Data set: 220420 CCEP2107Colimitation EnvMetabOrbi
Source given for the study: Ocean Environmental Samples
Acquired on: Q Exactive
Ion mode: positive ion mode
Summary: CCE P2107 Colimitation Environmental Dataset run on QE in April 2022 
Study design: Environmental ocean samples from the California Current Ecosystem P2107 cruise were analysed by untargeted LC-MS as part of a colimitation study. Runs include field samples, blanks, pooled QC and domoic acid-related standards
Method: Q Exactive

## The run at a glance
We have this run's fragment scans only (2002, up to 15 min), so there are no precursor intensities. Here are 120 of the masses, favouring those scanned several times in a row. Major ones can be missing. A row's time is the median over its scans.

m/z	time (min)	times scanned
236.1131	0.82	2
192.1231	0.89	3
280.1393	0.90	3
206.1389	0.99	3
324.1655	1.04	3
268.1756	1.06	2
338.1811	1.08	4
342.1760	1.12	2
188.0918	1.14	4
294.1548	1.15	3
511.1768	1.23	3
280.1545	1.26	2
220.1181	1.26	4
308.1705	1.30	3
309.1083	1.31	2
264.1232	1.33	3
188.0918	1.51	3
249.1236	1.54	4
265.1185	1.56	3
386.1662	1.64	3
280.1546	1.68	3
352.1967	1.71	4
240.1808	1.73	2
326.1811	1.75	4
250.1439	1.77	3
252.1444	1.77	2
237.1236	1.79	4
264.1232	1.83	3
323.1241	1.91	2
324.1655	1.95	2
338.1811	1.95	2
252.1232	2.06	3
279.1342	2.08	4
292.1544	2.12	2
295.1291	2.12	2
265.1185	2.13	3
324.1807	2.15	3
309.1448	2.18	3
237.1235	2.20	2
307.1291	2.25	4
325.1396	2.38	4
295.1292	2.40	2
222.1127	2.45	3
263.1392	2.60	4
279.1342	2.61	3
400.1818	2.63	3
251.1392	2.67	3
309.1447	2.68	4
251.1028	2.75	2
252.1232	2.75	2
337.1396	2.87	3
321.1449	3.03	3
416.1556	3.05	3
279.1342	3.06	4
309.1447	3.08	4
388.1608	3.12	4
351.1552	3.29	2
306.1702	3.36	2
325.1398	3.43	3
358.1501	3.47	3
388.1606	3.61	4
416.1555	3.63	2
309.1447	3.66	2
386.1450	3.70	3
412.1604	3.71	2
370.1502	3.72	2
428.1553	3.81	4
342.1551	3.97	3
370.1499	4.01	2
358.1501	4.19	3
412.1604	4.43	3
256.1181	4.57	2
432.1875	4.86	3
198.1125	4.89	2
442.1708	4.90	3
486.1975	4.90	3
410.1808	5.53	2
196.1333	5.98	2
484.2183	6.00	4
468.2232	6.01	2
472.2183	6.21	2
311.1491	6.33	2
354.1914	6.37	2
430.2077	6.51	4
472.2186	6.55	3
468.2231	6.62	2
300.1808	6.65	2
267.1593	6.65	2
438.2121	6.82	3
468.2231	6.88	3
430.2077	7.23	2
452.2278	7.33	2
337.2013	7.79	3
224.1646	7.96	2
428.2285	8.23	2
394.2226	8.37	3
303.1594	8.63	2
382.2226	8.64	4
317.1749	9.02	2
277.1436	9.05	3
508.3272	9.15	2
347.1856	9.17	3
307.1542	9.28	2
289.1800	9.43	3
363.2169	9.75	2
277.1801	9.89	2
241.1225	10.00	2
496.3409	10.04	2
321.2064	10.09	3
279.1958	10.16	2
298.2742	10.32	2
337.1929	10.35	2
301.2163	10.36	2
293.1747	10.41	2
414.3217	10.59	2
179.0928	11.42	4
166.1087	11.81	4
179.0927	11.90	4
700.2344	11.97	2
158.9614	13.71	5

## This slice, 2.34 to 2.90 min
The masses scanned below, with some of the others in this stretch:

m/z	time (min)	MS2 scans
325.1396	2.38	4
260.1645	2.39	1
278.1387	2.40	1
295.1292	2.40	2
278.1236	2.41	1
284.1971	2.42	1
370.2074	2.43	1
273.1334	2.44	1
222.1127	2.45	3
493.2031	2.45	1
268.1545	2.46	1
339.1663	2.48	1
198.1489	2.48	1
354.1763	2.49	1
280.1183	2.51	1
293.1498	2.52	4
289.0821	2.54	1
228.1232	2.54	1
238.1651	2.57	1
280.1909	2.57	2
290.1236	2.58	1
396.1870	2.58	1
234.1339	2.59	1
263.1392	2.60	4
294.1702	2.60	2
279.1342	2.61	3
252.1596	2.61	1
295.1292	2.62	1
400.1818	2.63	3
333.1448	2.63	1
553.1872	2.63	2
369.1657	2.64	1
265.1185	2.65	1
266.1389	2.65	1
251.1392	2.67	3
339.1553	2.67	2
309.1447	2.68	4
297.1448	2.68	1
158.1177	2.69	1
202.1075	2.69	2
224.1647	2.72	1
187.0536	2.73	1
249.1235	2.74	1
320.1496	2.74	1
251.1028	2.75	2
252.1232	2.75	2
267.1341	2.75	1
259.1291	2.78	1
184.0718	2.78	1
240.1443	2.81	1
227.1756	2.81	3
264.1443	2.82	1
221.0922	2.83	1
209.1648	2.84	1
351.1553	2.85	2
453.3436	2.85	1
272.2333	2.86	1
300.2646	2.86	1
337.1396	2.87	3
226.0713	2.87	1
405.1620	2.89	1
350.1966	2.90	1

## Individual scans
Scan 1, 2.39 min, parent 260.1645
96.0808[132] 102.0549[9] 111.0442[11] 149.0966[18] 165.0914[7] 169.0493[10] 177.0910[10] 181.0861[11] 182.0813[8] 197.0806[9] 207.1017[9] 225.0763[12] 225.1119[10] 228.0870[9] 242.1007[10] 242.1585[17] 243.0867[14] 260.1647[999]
The ion is C16H22NO2+.
Fragment ions: 260.1647: C16H22NO2+ precursor; 177.0910: C11H13O2+ loss of C5H9N; 165.0914: C10H13O2+ loss of C6H9N; 149.0966: C10H13O+; 111.0442: C6H7O2+; 102.0549: C4H8NO2+; 96.0808: C6H10N+

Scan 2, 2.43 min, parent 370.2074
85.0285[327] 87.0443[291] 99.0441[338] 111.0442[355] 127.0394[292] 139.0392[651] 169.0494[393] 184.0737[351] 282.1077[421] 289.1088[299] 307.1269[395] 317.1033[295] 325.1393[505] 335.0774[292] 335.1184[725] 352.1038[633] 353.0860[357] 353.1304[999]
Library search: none. Formula: undetermined. Low-mass fragments fit 169.0494 C8H9O4+, 139.0392 C7H7O3+, 127.0394 C6H7O3+, 111.0442 C6H7O2+, 99.0441 C5H7O2+, 87.0443 C4H7O2+, 85.0285 C4H5O2+.

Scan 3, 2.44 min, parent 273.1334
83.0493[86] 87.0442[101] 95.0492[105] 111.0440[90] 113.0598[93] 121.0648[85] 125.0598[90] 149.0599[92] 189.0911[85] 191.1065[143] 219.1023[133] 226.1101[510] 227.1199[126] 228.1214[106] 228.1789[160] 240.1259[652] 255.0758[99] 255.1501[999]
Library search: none. Formula: undetermined. Mass differences fit 3 H2O to 219.1023. Low-mass fragments fit 125.0598 C7H9O2+, 121.0648 C8H9O+, 113.0598 C6H9O2+, 111.0440 C6H7O2+, 95.0492 C6H7O+, 87.0442 C4H7O2+, 83.0493 C5H7O+.

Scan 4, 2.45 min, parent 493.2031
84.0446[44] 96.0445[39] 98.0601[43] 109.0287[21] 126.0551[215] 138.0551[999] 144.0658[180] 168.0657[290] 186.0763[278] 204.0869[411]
The ion is C20H33N2O12+. Class: Organooxygen compounds.
Fragment ions: 204.0869: C8H14NO5+; 186.0763: C8H12NO4+; 168.0657: C8H10NO3+; 144.0658: C6H10NO3+; 138.0551: C7H8NO2+; 126.0551: C6H8NO2+; 98.0601: C5H8NO+; 84.0446: C4H6NO+

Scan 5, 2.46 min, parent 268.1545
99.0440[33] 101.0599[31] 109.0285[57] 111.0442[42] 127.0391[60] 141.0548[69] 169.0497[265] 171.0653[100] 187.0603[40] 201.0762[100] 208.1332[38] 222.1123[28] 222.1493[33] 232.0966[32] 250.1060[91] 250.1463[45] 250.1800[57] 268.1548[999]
The ion is C14H22NO4+.
Fragment ions: 268.1548: C14H22NO4+ precursor; 222.1493: C13H20NO2+ loss of CH2O2; 222.1123: C12H16NO3+ loss of C2H6O; 208.1332: C12H18NO2+ loss of C2H4O2; 171.0653: C8H11O4+ loss of C6H11N; 169.0497: C8H9O4+ loss of C6H13N; 141.0548: C7H9O3+; 127.0391: C6H7O3+; 111.0442: C6H7O2+; 109.0285: C6H5O2+; 101.0599: C5H9O2+; 99.0440: C5H7O2+

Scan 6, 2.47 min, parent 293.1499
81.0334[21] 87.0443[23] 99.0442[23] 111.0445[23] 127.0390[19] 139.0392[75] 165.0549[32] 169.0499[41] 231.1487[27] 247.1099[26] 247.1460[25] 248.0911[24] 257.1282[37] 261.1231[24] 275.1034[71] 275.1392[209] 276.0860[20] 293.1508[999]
Ion formula probably C15H21N2O4+.
Fragment ions: 293.1508: C15H21N2O4+ precursor; 275.1392: C15H19N2O3+ loss of H2O; 261.1231: C14H17N2O3+ loss of CH4O; 257.1282: C15H17N2O2+ loss of 2 H2O; 248.0911: C13H14NO4+ loss of C2H7N; 231.1487: C14H19N2O+ loss of CH2O3; 169.0499: C8H9O4+; 165.0549: C9H9O3+; 139.0392: C7H7O3+; 127.0390: C6H7O3+; 111.0445: C6H7O2+; 99.0442: C5H7O2+; 87.0443: C4H7O2+; 81.0334: C5H5O+

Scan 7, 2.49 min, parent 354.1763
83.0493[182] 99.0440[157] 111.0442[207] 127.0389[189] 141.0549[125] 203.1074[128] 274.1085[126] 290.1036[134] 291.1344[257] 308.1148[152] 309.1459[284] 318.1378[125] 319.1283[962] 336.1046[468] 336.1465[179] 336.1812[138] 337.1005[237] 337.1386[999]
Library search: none. Formula: undetermined. Low-mass fragments fit 141.0549 C7H9O3+, 127.0389 C6H7O3+, 111.0442 C6H7O2+, 99.0440 C5H7O2+, 83.0493 C5H7O+.

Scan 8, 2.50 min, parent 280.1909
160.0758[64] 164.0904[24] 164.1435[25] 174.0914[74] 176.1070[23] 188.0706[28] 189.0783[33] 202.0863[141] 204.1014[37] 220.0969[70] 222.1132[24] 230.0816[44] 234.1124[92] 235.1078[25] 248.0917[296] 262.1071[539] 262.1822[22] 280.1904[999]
Likely calcium adduct ion: CaC10H30N3O3+.

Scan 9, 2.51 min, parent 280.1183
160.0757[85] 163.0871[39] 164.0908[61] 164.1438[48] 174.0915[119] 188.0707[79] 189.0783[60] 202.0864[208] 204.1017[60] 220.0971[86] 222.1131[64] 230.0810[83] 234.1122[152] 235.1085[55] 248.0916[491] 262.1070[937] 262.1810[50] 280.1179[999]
The ion is C14H18NO5+.
Fragment ions: 280.1179: C14H18NO5+ precursor; 262.1070: C14H16NO4+ loss of H2O; 248.0916: C13H14NO4+ loss of CH4O; 234.1122: C13H16NO3+ loss of CH2O2; 230.0810: C13H12NO3+; 222.1131: C12H16NO3+ loss of C2H2O2; 220.0971: C12H14NO3+ loss of C2H4O2; 204.1017: C12H14NO2+ loss of C2H4O3; 202.0864: C12H12NO2+ loss of C2H6O3; 188.0707: C11H10NO2+ loss of C3H8O3; 174.0915: C11H12NO+; 164.1438: C11H18N+; 160.0757: C10H10NO+

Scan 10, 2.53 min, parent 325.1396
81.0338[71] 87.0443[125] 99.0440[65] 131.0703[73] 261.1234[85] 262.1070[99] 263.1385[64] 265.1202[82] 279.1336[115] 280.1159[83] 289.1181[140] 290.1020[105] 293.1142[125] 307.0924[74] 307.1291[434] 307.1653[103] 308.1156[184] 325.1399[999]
Ion C15H21N2O6+, likely [M+H]+ of C15H20N2O6; structure open.
Fragment ions: 325.1399: C15H21N2O6+ precursor; 307.1291: C15H19N2O5+ loss of H2O; 293.1142: C14H17N2O5+ loss of CH4O; 290.1020: C15H16NO5+ loss of H2O + NH3; 289.1181: C15H17N2O4+ loss of 2 H2O; 279.1336: C14H19N2O4+ loss of CH2O2; 263.1385: C14H19N2O3+ loss of CH2O3; 262.1070: C14H16NO4+ loss of CH5NO2; 261.1234: C14H17N2O3+ loss of CH2O2 + H2O; 131.0703: C6H11O3+; 99.0440: C5H7O2+; 87.0443: C4H7O2+; 81.0338: C5H5O+

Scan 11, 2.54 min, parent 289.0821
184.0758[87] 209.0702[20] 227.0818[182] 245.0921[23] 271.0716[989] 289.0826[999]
Ion formula probably C14H13N2O5+. Possibly formed in the source.
Fragment ions: 289.0826: C14H13N2O5+ precursor; 271.0716: C14H11N2O4+ loss of H2O; 227.0818: C13H11N2O2+ loss of CH2O3; 184.0758: C12H10NO+

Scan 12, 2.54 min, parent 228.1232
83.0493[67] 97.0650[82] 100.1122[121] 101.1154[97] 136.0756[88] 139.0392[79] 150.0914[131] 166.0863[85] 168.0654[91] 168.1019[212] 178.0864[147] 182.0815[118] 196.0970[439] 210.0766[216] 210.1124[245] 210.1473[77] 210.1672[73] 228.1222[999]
The ion is C11H18NO4+.
Fragment ions: 228.1222: C11H18NO4+ precursor; 210.1124: C11H16NO3+ loss of H2O; 196.0970: C10H14NO3+ loss of CH4O; 182.0815: C9H12NO3+ loss of C2H6O; 178.0864: C10H12NO2+; 168.1019: C9H14NO2+ loss of C2H4O2; 168.0654: C8H10NO3+ loss of C3H8O; 166.0863: C9H12NO2+ loss of C2H6O2; 150.0914: C9H12NO+ loss of C2H6O3; 139.0392: C7H7O3+ loss of C4H11NO; 136.0756: C8H10NO+ loss of C3H8O3; 100.1122: C6H14N+; 97.0650: C6H9O+; 83.0493: C5H7O+

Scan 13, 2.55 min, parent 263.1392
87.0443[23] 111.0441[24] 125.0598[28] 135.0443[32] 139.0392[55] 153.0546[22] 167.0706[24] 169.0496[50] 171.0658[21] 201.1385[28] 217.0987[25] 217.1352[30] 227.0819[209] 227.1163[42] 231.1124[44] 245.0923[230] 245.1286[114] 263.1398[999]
Ion formula probably C14H19N2O3+.

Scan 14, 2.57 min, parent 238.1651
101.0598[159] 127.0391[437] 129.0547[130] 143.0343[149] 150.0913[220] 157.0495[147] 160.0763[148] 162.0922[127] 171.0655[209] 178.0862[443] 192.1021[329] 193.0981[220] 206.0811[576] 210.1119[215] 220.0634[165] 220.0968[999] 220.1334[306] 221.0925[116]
Ion formula probably C10H24NO5+. This ion alone may not settle the call.

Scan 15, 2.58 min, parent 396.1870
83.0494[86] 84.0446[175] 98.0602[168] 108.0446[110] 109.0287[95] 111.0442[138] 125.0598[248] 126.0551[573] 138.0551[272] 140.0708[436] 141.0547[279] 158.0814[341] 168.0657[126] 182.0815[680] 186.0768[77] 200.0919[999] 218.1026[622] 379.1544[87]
Ion C16H30NO10+, likely [M+H]+ of C16H29NO10; structure open. Class: Organooxygen compounds.
Fragment ions: 218.1026: C9H16NO5+; 200.0919: C9H14NO4+; 186.0768: C8H12NO4+; 182.0815: C9H12NO3+; 168.0657: C8H10NO3+; 158.0814: C7H12NO3+; 141.0547: C7H9O3+; 140.0708: C7H10NO2+; 138.0551: C7H8NO2+; 126.0551: C6H8NO2+; 125.0598: C7H9O2+; 111.0442: C6H7O2+; 109.0287: C6H5O2+; 108.0446: C6H6NO+; 98.0602: C5H8NO+; 84.0446: C4H6NO+; 83.0494: C5H7O+

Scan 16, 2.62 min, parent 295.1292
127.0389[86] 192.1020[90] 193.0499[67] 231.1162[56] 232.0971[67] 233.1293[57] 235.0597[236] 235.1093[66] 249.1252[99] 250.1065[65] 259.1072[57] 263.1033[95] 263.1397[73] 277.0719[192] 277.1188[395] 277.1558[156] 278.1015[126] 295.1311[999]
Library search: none. Formula: undetermined. Mass differences fit NH3 to 278.1015, H2O to 277.1188, CH4O to 263.1033, 2 H2O to 259.1072. Low-mass fragments fit 127.0389 C6H7O3+.

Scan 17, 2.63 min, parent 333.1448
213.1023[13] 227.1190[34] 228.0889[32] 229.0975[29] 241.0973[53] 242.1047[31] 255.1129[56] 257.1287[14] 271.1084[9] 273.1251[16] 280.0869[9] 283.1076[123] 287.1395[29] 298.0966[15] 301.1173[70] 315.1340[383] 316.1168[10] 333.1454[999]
The ion is C17H21N2O5+.
Fragment ions: 333.1454: C17H21N2O5+ precursor; 315.1340: C17H19N2O4+ loss of H2O; 287.1395: C16H19N2O3+ loss of CH2O2; 283.1076: C16H15N2O3+; 255.1129: C15H15N2O2+ loss of C2H6O3; 241.0973: C14H13N2O2+ loss of C3H8O3; 229.0975: C13H13N2O2+; 227.1190: C14H15N2O+

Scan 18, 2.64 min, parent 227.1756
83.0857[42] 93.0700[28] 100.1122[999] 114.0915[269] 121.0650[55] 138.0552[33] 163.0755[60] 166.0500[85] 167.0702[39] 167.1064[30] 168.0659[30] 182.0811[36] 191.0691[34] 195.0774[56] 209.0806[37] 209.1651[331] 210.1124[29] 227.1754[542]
Ion C12H23N2O2+, likely [M+H]+ of C12H22N2O2; structure open.
Fragment ions: 227.1754: C12H23N2O2+ precursor; 209.1651: C12H21N2O+ loss of H2O; 121.0650: C8H9O+; 114.0915: C6H12NO+; 100.1122: C6H14N+; 83.0857: C6H11+

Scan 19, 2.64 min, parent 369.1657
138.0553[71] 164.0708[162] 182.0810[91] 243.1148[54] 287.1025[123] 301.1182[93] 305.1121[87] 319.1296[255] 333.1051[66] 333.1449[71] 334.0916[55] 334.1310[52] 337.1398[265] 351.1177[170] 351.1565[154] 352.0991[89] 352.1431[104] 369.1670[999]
Ion formula probably C17H25N2O7+. This ion alone may not settle the call.
Fragment ions: 369.1670: C17H25N2O7+ precursor; 351.1565: C17H23N2O6+ loss of H2O; 337.1398: C16H21N2O6+ loss of CH4O; 333.1449: C17H21N2O5+ loss of 2 H2O; 319.1296: C16H19N2O5+; 301.1182: C16H17N2O4+; 287.1025: C15H15N2O4+; 182.0810: C9H12NO3+; 164.0708: C9H10NO2+; 138.0553: C7H8NO2+

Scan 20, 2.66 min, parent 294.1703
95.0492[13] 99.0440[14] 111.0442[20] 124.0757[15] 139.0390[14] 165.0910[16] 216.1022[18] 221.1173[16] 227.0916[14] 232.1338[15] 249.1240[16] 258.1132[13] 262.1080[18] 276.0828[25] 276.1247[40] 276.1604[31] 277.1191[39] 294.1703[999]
Ion formula probably C16H24NO4+.
Fragment ions: 294.1703: C16H24NO4+ precursor; 276.1604: C16H22NO3+ loss of H2O; 232.1338: C14H18NO2+ loss of C2H6O2; 221.1173: C13H17O3+ loss of C3H7NO; 216.1022: C13H14NO2+; 165.0910: C10H13O2+; 139.0390: C7H7O3+; 124.0757: C7H10NO+; 111.0442: C6H7O2+; 99.0440: C5H7O2+; 95.0492: C6H7O+

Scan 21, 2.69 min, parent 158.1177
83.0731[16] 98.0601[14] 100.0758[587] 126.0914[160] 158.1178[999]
The ion is C8H16NO2+.
Fragment ions: 158.1178: C8H16NO2+ precursor; 126.0914: C7H12NO+ loss of CH4O; 100.0758: C5H10NO+ loss of C3H6O

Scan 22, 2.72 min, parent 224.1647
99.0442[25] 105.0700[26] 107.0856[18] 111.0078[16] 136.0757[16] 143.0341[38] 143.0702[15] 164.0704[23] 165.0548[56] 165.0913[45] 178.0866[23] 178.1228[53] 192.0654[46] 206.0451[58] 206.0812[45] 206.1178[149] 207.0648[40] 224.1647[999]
Ion formula probably C13H22NO2+.

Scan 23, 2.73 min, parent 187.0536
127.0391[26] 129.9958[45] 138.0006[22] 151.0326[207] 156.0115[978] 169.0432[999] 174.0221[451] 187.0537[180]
Ion C7H11N2O2S+, likely [M+H]+ of C7H10N2O2S; structure open.
Candidates for C7H10N2O2S [M+H]+, with the chance of each: 0.47 2-(1-hydroxyethyl)-N-methyl-1,3-thiazole-4-carboxamide, CNC(=O)c1csc(C(C)O)n1; 0.53 other
Fragment ions: 187.0537: C7H11N2O2S+ precursor; 169.0432: C7H9N2OS+ loss of H2O; 156.0115: C6H6NO2S+ loss of CH5N; 151.0326: C7H7N2S+ loss of 2 H2O; 129.9958: C4H4NO2S+ loss of C3H7N

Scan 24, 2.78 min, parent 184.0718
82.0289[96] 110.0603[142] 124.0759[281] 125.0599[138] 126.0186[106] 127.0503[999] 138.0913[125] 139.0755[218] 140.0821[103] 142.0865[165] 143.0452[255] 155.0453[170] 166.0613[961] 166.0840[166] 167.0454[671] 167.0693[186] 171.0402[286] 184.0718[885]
Ion C7H10N3O3+, likely [M+H]+ of C7H9N3O3; structure open.
Fragment ions: 184.0718: C7H10N3O3+ precursor; 167.0693: C7H9N3O2+•; 167.0454: C7H7N2O3+ loss of NH3; 166.0613: C7H8N3O2+ loss of H2O; 155.0453: C6H7N2O3+ loss of CH3N; 143.0452: C5H7N2O3+ loss of C2H3N; 140.0821: C6H10N3O+ loss of CO2; 127.0503: C5H7N2O2+ loss of C2H3NO; 126.0186: C5H4NO3+ loss of C2H6N2; 110.0603: C6H8NO+ loss of CH2N2O2; 82.0289: C4H4NO+

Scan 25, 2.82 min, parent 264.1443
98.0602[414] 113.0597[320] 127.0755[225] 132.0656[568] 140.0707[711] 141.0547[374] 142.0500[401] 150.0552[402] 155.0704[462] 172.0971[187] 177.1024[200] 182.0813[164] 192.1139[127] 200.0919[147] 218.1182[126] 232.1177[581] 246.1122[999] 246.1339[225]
Ion C11H22NO6+, likely [M+H]+ of C11H21NO6; structure open.
Fragment ions: 246.1339: C11H20NO5+ loss of H2O; 232.1177: C10H18NO5+ loss of CH4O; 200.0919: C9H14NO4+; 182.0813: C9H12NO3+; 172.0971: C8H14NO3+ loss of C3H8O3; 155.0704: C8H11O3+; 150.0552: C8H8NO2+; 142.0500: C6H8NO3+; 141.0547: C7H9O3+; 140.0707: C7H10NO2+; 132.0656: C5H10NO3+; 127.0755: C7H11O2+; 113.0597: C6H9O2+; 98.0602: C5H8NO+

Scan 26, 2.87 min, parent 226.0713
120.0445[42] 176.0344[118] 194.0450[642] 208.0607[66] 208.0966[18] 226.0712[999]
Ion C10H12NO5+, likely [M+H]+ of C10H11NO5; structure open.
Fragment ions: 226.0712: C10H12NO5+ precursor; 208.0607: C10H10NO4+ loss of H2O; 194.0450: C9H8NO4+ loss of CH4O; 176.0344: C9H6NO3+; 120.0445: C7H6NO+

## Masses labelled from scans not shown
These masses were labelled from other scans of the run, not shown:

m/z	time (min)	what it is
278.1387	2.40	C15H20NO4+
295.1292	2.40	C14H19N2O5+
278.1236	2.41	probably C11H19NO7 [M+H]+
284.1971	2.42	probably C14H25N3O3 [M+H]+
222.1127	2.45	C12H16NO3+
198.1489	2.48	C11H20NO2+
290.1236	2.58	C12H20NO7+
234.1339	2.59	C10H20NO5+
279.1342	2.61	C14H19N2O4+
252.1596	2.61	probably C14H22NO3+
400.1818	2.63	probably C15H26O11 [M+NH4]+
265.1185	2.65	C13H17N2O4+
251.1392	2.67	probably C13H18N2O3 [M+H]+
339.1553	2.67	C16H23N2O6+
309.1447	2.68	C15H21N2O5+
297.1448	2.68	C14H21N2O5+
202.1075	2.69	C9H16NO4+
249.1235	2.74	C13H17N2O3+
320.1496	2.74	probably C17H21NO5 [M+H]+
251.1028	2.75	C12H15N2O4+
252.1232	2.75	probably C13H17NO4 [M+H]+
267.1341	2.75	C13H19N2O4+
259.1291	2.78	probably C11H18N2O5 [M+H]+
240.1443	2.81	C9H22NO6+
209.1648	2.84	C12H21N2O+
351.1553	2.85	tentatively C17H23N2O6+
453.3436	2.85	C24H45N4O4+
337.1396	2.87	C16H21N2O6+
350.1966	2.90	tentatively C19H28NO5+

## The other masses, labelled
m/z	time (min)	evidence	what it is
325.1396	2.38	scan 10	probably C15H20N2O6 [M+H]+
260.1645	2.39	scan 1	C16H22NO2+
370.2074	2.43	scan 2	unassigned
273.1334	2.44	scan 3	unassigned
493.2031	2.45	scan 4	C20H33N2O12+
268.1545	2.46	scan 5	C14H22NO4+
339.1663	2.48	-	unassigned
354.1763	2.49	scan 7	unassigned
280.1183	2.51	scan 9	C14H18NO5+
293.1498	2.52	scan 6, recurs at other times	tentatively C15H21N2O4+ (perhaps background, or a peak's tail)
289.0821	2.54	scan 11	tentatively C14H13N2O5+
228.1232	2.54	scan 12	C11H18NO4+
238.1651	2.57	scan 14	tentatively C10H24NO5+
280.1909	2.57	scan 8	probably a calcium adduct ion
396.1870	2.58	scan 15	probably C16H29NO10 [M+H]+
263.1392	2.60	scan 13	tentatively C14H19N2O3+
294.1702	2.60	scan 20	tentatively C16H24NO4+
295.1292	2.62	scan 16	unassigned
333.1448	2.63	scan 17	C17H21N2O5+
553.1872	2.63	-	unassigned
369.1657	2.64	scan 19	tentatively C17H25N2O7+
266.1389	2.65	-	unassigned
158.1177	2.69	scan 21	C8H16NO2+
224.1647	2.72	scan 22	tentatively C13H22NO2+
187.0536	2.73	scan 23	probably C7H10N2O2S [M+H]+
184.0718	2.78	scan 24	probably C7H9N3O3 [M+H]+
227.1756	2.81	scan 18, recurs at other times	probably C12H22N2O2 [M+H]+ (perhaps background, or a peak's tail)
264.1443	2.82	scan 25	probably C11H21NO6 [M+H]+
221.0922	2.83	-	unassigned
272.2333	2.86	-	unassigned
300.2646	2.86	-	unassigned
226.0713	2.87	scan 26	probably C10H11NO5 [M+H]+
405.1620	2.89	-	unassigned